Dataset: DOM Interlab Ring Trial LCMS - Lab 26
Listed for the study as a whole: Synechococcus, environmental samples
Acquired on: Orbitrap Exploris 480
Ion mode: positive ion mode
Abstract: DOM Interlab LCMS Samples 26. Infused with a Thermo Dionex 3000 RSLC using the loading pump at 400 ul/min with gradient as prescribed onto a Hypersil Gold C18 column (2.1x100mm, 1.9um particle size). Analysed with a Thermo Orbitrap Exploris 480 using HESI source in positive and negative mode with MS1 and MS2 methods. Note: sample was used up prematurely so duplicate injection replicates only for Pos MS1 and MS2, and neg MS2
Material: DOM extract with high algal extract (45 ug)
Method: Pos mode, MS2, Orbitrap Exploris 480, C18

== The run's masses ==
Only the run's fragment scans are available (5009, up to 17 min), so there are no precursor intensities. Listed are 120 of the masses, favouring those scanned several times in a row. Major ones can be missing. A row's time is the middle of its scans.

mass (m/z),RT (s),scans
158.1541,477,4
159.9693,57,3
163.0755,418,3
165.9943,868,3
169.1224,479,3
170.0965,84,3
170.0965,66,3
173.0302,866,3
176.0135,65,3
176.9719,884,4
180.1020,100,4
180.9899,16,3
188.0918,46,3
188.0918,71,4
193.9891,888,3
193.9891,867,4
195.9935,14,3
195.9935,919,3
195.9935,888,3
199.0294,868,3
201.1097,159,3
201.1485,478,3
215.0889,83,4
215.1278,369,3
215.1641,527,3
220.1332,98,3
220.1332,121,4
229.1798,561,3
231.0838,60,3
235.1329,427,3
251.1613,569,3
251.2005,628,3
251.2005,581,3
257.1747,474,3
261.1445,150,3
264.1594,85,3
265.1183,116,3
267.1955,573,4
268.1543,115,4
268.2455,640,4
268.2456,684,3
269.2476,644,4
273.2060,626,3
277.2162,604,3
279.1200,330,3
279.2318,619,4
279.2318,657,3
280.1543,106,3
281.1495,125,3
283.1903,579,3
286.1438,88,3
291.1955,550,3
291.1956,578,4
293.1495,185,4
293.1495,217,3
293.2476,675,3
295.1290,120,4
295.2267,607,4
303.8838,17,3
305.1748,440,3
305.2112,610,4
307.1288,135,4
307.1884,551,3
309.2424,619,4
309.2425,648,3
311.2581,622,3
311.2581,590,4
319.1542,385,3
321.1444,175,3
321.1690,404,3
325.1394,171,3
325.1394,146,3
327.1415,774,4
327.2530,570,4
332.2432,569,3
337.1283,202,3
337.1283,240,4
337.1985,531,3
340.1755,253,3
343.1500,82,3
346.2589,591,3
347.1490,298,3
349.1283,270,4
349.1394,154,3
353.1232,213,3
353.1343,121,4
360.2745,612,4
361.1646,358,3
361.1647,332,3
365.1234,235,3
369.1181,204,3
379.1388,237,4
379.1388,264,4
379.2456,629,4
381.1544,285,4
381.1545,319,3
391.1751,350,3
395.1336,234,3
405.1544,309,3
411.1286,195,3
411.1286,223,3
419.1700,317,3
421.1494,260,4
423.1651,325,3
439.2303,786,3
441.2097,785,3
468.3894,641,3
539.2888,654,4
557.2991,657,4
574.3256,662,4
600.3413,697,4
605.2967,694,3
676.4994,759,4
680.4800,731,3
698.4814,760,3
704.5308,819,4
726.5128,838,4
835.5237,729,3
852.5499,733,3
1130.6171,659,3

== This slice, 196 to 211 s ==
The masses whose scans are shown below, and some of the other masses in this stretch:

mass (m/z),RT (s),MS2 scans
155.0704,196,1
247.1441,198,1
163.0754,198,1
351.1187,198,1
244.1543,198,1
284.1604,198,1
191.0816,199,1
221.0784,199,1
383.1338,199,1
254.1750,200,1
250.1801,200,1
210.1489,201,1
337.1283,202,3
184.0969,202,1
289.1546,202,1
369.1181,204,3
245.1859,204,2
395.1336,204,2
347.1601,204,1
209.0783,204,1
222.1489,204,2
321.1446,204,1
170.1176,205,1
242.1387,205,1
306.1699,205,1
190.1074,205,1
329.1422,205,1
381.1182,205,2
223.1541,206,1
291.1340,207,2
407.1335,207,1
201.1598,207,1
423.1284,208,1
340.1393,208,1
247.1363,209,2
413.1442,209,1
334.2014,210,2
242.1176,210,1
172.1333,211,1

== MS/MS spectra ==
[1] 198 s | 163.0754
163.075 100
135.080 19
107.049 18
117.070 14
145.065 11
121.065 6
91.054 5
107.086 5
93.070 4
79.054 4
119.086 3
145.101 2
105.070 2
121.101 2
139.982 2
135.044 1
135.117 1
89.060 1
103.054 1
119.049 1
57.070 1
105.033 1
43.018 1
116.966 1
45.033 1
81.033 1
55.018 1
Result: Composition C10H11O2+; not identified further.
Peak assignments: 163.075 precursor | 145.065 C10H9O+ (H2O lost) | 135.080 C9H11O+ (CO lost) | 135.044 C8H7O2+ (C2H4 lost) | 121.065 C8H9O+ (C2H2O lost) | 119.086 C9H11+ (CO2 lost) | 119.049 C8H7O+ (C2H4O lost) | 117.070 C9H9+ (CH2O2 lost) | 107.086 C8H11+ (C2O2 lost) | 107.049 C7H7O+ (C3H4O lost) | 105.070 C8H9+ (C2H2O2 lost) | 105.033 C7H5O+ (C3H6O lost) | 103.054 C8H7+ (C2H4O2 lost) | 93.070 C7H9+ (C3H2O2 lost) | 91.054 C7H7+ (C3H4O2 lost) | 79.054 C6H7+ (C4H4O2 lost)

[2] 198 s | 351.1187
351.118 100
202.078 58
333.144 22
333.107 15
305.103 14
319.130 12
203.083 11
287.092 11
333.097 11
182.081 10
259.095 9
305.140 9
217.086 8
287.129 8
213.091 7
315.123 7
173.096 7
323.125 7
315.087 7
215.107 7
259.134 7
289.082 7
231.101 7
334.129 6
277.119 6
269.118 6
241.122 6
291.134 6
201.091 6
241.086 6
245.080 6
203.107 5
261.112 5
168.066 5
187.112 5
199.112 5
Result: Neutral losses: H2O to 333.107, CO to 323.125, C2H2O3 to 277.119. Small ions: 168.066 C8H10NO3+.

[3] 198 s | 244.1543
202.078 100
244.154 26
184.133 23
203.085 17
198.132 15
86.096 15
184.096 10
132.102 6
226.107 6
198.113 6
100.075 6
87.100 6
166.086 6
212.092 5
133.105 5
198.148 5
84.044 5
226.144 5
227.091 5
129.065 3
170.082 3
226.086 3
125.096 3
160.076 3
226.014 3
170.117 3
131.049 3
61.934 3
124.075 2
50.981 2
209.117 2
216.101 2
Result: Tentative composition C12H22NO4+. This ion alone may not settle the call.

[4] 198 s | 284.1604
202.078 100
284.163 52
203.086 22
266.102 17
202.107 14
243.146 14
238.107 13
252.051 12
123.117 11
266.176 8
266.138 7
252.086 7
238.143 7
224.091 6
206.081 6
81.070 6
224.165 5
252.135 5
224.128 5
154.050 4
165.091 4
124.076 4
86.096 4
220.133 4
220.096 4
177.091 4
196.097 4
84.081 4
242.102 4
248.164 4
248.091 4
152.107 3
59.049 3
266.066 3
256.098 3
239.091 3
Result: Small ions: 123.117 C9H15+, 81.070 C6H9+.

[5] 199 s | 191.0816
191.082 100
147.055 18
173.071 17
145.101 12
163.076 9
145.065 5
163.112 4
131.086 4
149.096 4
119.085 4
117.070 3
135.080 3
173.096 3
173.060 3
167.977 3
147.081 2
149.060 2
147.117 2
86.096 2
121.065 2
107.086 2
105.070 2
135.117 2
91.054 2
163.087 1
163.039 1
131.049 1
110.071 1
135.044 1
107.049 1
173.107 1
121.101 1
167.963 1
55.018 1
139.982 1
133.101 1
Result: C10H11N2O2+; most likely C10H10N2O2 as [M+H]+. No structure assigned.

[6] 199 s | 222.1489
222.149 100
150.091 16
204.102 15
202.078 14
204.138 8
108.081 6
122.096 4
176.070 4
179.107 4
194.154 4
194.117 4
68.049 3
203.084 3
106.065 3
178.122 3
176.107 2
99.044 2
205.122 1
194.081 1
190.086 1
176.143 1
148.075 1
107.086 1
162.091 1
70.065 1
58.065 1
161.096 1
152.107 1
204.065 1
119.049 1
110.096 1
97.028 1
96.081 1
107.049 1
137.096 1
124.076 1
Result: Composition C13H20NO2+; not identified further.
Peak assignments: 222.149 precursor | 205.122 C13H17O2+ (NH3 lost) | 204.138 C13H18NO+ (H2O lost) | 194.154 C12H20NO+ (CO lost) | 194.117 C11H16NO2+ (C2H4 lost) | 179.107 C11H15O2+ (C2H5N lost) | 178.122 C11H16NO+ (C2H4O lost) | 176.143 C12H18N+ (CH2O2 lost) | 176.107 C11H14NO+ (C2H6O lost) | 162.091 C10H12NO+ (C3H8O lost) | 161.096 C11H13O+ (C2H7NO lost) | 152.107 C9H14NO+ (C4H6O lost) | 150.091 C9H12NO+ (C4H8O lost) | 148.075 C9H10NO+ (C4H10O lost) | 137.096 C9H13O+ (C4H7NO lost) | 124.076 C7H10NO+ (C6H10O lost) | 122.096 C8H12N+ | 119.049 C8H7O+ | 110.096 C7H12N+ | 108.081 C7H10N+ | 107.086 C8H11+ | 107.049 C7H7O+ | 106.065 C7H8N+ | 99.044 C5H7O2+ | 97.028 C5H5O2+ | 96.081 C6H10N+ | 70.065 C4H8N+ | 68.049 C4H6N+ | 58.065 C3H8N+

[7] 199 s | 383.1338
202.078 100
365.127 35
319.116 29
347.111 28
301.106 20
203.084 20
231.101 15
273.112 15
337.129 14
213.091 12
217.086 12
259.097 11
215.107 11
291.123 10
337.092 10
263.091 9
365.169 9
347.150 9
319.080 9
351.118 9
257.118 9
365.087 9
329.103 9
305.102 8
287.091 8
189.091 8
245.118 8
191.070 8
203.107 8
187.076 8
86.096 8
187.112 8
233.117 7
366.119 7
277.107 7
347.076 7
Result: Composition C18H23O9+; not identified further. This ion alone may not settle the call.
Peak assignments: 337.129 C17H21O7+ (CH2O2 lost) | 337.092 C16H17O8+ (C2H6O lost) | 329.103 C18H17O6+ (3 H2O lost) | 319.080 C16H15O7+ | 305.102 C16H17O6+ (C2H6O3 lost) | 291.123 C16H19O5+ (C2H4O4 lost) | 287.091 C16H15O5+ | 277.107 C15H17O5+ | 273.112 C16H17O4+ | 263.091 C14H15O5+ | 259.097 C15H15O4+ | 257.118 C16H17O3+ | 245.118 C15H17O3+ | 233.117 C14H17O3+ | 231.101 C14H15O3+ | 217.086 C13H13O3+ | 215.107 C14H15O2+ | 213.091 C14H13O2+ | 203.107 C13H15O2+ | 191.070 C11H11O3+ | 189.091 C12H13O2+ | 187.112 C13H15O+ | 187.076 C12H11O2+

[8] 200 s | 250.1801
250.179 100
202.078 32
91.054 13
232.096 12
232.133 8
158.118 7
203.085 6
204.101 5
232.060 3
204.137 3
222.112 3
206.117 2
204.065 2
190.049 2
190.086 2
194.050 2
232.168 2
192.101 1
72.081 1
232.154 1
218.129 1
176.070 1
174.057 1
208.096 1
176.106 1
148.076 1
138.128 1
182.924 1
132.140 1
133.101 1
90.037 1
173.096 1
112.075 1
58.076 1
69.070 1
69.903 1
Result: Tentative composition C15H24NO2+. This ion alone may not settle the call.

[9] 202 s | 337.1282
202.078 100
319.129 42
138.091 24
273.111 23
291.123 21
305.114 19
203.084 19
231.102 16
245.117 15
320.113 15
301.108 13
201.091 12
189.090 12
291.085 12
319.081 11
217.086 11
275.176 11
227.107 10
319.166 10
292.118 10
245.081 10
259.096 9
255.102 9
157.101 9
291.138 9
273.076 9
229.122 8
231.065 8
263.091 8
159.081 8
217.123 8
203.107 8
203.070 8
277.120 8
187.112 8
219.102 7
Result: C17H21O7+; most likely C17H20O7 as [M+H]+. No structure assigned.
Peak assignments: 301.108 C17H17O5+ (2 H2O lost) | 291.123 C16H19O5+ (CH2O2 lost) | 273.076 C15H13O5+ | 263.091 C14H15O5+ (C3H6O2 lost) | 259.096 C15H15O4+ (C2H6O3 lost) | 255.102 C16H15O3+ | 245.117 C15H17O3+ (C2H4O4 lost) | 245.081 C14H13O4+ (C3H8O3 lost) | 231.102 C14H15O3+ | 231.065 C13H11O4+ | 229.122 C15H17O2+ | 227.107 C15H15O2+ | 219.102 C13H15O3+ | 217.123 C14H17O2+ | 217.086 C13H13O3+ | 203.107 C13H15O2+ | 201.091 C13H13O2+ | 189.090 C12H13O2+ | 187.112 C13H15O+ | 159.081 C11H11O+ | 157.101 C12H13+

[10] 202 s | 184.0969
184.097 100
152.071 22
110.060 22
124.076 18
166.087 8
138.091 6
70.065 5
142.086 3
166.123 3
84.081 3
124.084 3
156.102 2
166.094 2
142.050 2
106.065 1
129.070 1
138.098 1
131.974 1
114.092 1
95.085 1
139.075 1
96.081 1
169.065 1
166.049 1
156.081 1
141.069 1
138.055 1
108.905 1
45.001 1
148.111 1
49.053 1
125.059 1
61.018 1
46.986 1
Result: C9H14NO3+; most likely C9H13NO3 as [M+H]+. No structure assigned.
Peak assignments: 184.097 precursor | 166.087 C9H12NO2+ (H2O lost) | 156.102 C8H14NO2+ (CO lost) | 152.071 C8H10NO2+ (CH4O lost) | 142.086 C7H12NO2+ (C2H2O lost) | 142.050 C6H8NO3+ (C3H6 lost) | 139.075 C8H11O2+ (CH3NO lost) | 138.091 C8H12NO+ (CH2O2 lost) | 138.055 C7H8NO2+ (C2H6O lost) | 124.076 C7H10NO+ (C2H4O2 lost) | 114.092 C6H12NO+ (C3H2O2 lost) | 110.060 C6H8NO+ (C3H6O2 lost) | 106.065 C7H8N+ (C2H6O3 lost) | 96.081 C6H10N+ (C3H4O3 lost) | 95.085 C7H11+ (C2H3NO3 lost) | 84.081 C5H10N+ | 70.065 C4H8N+

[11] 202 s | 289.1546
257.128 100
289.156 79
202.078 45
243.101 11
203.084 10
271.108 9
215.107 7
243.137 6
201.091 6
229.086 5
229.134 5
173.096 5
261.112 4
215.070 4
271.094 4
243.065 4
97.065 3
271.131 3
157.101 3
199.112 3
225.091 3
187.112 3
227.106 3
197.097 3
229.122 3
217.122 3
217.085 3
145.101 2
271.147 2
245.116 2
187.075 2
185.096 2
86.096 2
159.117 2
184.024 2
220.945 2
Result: C16H21N2O3+; most likely C16H20N2O3 as [M+H]+. No structure assigned.
Peak assignments: 289.156 precursor | 257.128 C15H17N2O2+ (CH4O lost) | 243.101 C15H15O3+ (CH6N2 lost) | 229.134 C14H17N2O+ (C2H4O2 lost) | 229.086 C14H13O3+ (C2H8N2 lost) | 215.107 C14H15O2+ (C2H6N2O lost) | 201.091 C13H13O2+ (C3H8N2O lost) | 173.096 C12H13O+

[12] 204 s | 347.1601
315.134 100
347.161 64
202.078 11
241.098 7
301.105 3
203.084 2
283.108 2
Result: Tentatively COc1cc(-c2nc3c(n2O)C(=O)CC(C)(C)C3)cc(OC)c1OC or a related isomer (C18H22N2O5, [M+H]+).
Peak assignments: 347.161 precursor | 315.134 C17H19N2O4+ (CH4O lost) | 241.098 C14H13N2O2+

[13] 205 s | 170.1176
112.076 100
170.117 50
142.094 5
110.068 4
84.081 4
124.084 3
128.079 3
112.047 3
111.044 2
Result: Composition C9H16NO2+; not identified further.
Peak assignments: 170.117 precursor | 112.076 C6H10NO+ (C3H6O lost)

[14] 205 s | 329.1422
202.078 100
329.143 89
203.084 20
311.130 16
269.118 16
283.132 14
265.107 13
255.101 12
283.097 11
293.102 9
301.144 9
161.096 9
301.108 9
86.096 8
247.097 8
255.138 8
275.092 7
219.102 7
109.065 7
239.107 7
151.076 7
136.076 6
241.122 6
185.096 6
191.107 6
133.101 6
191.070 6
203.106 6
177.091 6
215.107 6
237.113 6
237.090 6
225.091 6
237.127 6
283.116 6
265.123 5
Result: Small ions: 151.076 C9H11O2+, 136.076 C8H10NO+, 133.101 C10H13+, 109.065 C7H9O+, 86.096 C5H12N+.

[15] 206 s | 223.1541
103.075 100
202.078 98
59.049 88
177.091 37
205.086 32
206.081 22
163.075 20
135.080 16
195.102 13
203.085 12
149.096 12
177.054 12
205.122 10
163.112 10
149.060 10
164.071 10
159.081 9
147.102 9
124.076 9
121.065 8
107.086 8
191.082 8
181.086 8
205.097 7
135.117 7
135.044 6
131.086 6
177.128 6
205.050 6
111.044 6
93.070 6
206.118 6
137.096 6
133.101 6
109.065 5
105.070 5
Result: Small ions: 147.102 C7H15O3+, 124.076 C7H10NO+, 103.075 C5H11O2+, 59.049 C3H7O+.

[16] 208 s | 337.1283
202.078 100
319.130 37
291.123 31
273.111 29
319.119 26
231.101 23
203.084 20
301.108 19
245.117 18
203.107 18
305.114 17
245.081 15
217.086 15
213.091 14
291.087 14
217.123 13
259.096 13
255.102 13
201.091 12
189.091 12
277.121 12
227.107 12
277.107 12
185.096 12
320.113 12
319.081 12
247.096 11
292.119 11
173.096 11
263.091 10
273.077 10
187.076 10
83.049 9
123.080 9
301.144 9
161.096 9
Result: Composition C17H21O7+; not identified further.
Peak assignments: 301.108 C17H17O5+ (2 H2O lost) | 291.123 C16H19O5+ (CH2O2 lost) | 291.087 C15H15O6+ (C2H6O lost) | 277.107 C15H17O5+ (C2H4O2 lost) | 273.077 C15H13O5+ | 263.091 C14H15O5+ (C3H6O2 lost) | 259.096 C15H15O4+ (C2H6O3 lost) | 255.102 C16H15O3+ | 247.096 C14H15O4+ (C3H6O3 lost) | 245.117 C15H17O3+ (C2H4O4 lost) | 245.081 C14H13O4+ (C3H8O3 lost) | 231.101 C14H15O3+ | 227.107 C15H15O2+ | 217.123 C14H17O2+ | 217.086 C13H13O3+ | 213.091 C14H13O2+ | 203.107 C13H15O2+ | 201.091 C13H13O2+ | 189.091 C12H13O2+ | 187.076 C12H11O2+ | 185.096 C13H13O+ | 173.096 C12H13O+ | 161.096 C11H13O+ | 83.049 C5H7O+

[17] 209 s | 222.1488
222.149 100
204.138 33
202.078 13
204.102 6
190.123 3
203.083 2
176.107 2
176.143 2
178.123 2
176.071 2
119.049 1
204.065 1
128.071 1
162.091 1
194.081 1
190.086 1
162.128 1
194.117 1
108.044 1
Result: Composition C13H20NO2+; not identified further.
Peak assignments: 222.149 precursor | 204.138 C13H18NO+ (H2O lost) | 190.123 C12H16NO+ (CH4O lost) | 178.123 C11H16NO+ (C2H4O lost) | 176.143 C12H18N+ (CH2O2 lost) | 176.107 C11H14NO+ (C2H6O lost)

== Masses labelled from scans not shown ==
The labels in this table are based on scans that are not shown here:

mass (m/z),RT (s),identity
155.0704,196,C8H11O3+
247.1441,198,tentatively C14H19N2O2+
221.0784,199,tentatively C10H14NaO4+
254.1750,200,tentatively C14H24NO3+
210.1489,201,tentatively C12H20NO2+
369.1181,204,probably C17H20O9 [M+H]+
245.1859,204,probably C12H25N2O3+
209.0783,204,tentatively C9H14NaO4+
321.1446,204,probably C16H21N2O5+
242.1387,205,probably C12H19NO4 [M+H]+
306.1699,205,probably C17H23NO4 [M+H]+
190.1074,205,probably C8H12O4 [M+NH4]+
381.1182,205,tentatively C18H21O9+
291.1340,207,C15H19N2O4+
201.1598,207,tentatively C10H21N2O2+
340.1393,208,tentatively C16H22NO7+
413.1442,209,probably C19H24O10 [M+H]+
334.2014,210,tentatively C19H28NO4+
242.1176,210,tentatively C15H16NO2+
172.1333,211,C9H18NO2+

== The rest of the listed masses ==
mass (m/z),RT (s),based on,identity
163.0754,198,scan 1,C10H11O2+
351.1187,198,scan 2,unknown
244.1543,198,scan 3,tentatively C12H22NO4+
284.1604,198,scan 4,unknown
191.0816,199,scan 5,probably C10H10N2O2 [M+H]+
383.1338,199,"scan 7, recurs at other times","probably C18H23O9+ (perhaps background, or a peak's tail)"
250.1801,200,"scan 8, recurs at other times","tentatively C15H24NO2+ (perhaps background, or a peak's tail)"
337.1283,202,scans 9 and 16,probably C17H20O7 [M+H]+
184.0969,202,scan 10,probably C9H13NO3 [M+H]+
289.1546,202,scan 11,probably C16H20N2O3 [M+H]+
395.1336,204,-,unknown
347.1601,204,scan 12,"tentatively COc1cc(-c2nc3c(n2O)C(=O)CC(C)(C)C3)cc(OC)c1OC or an isomer, C18H22N2O5 [M+H]+"
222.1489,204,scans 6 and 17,C13H20NO2+
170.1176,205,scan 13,C9H16NO2+
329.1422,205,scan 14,unknown
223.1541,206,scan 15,unknown
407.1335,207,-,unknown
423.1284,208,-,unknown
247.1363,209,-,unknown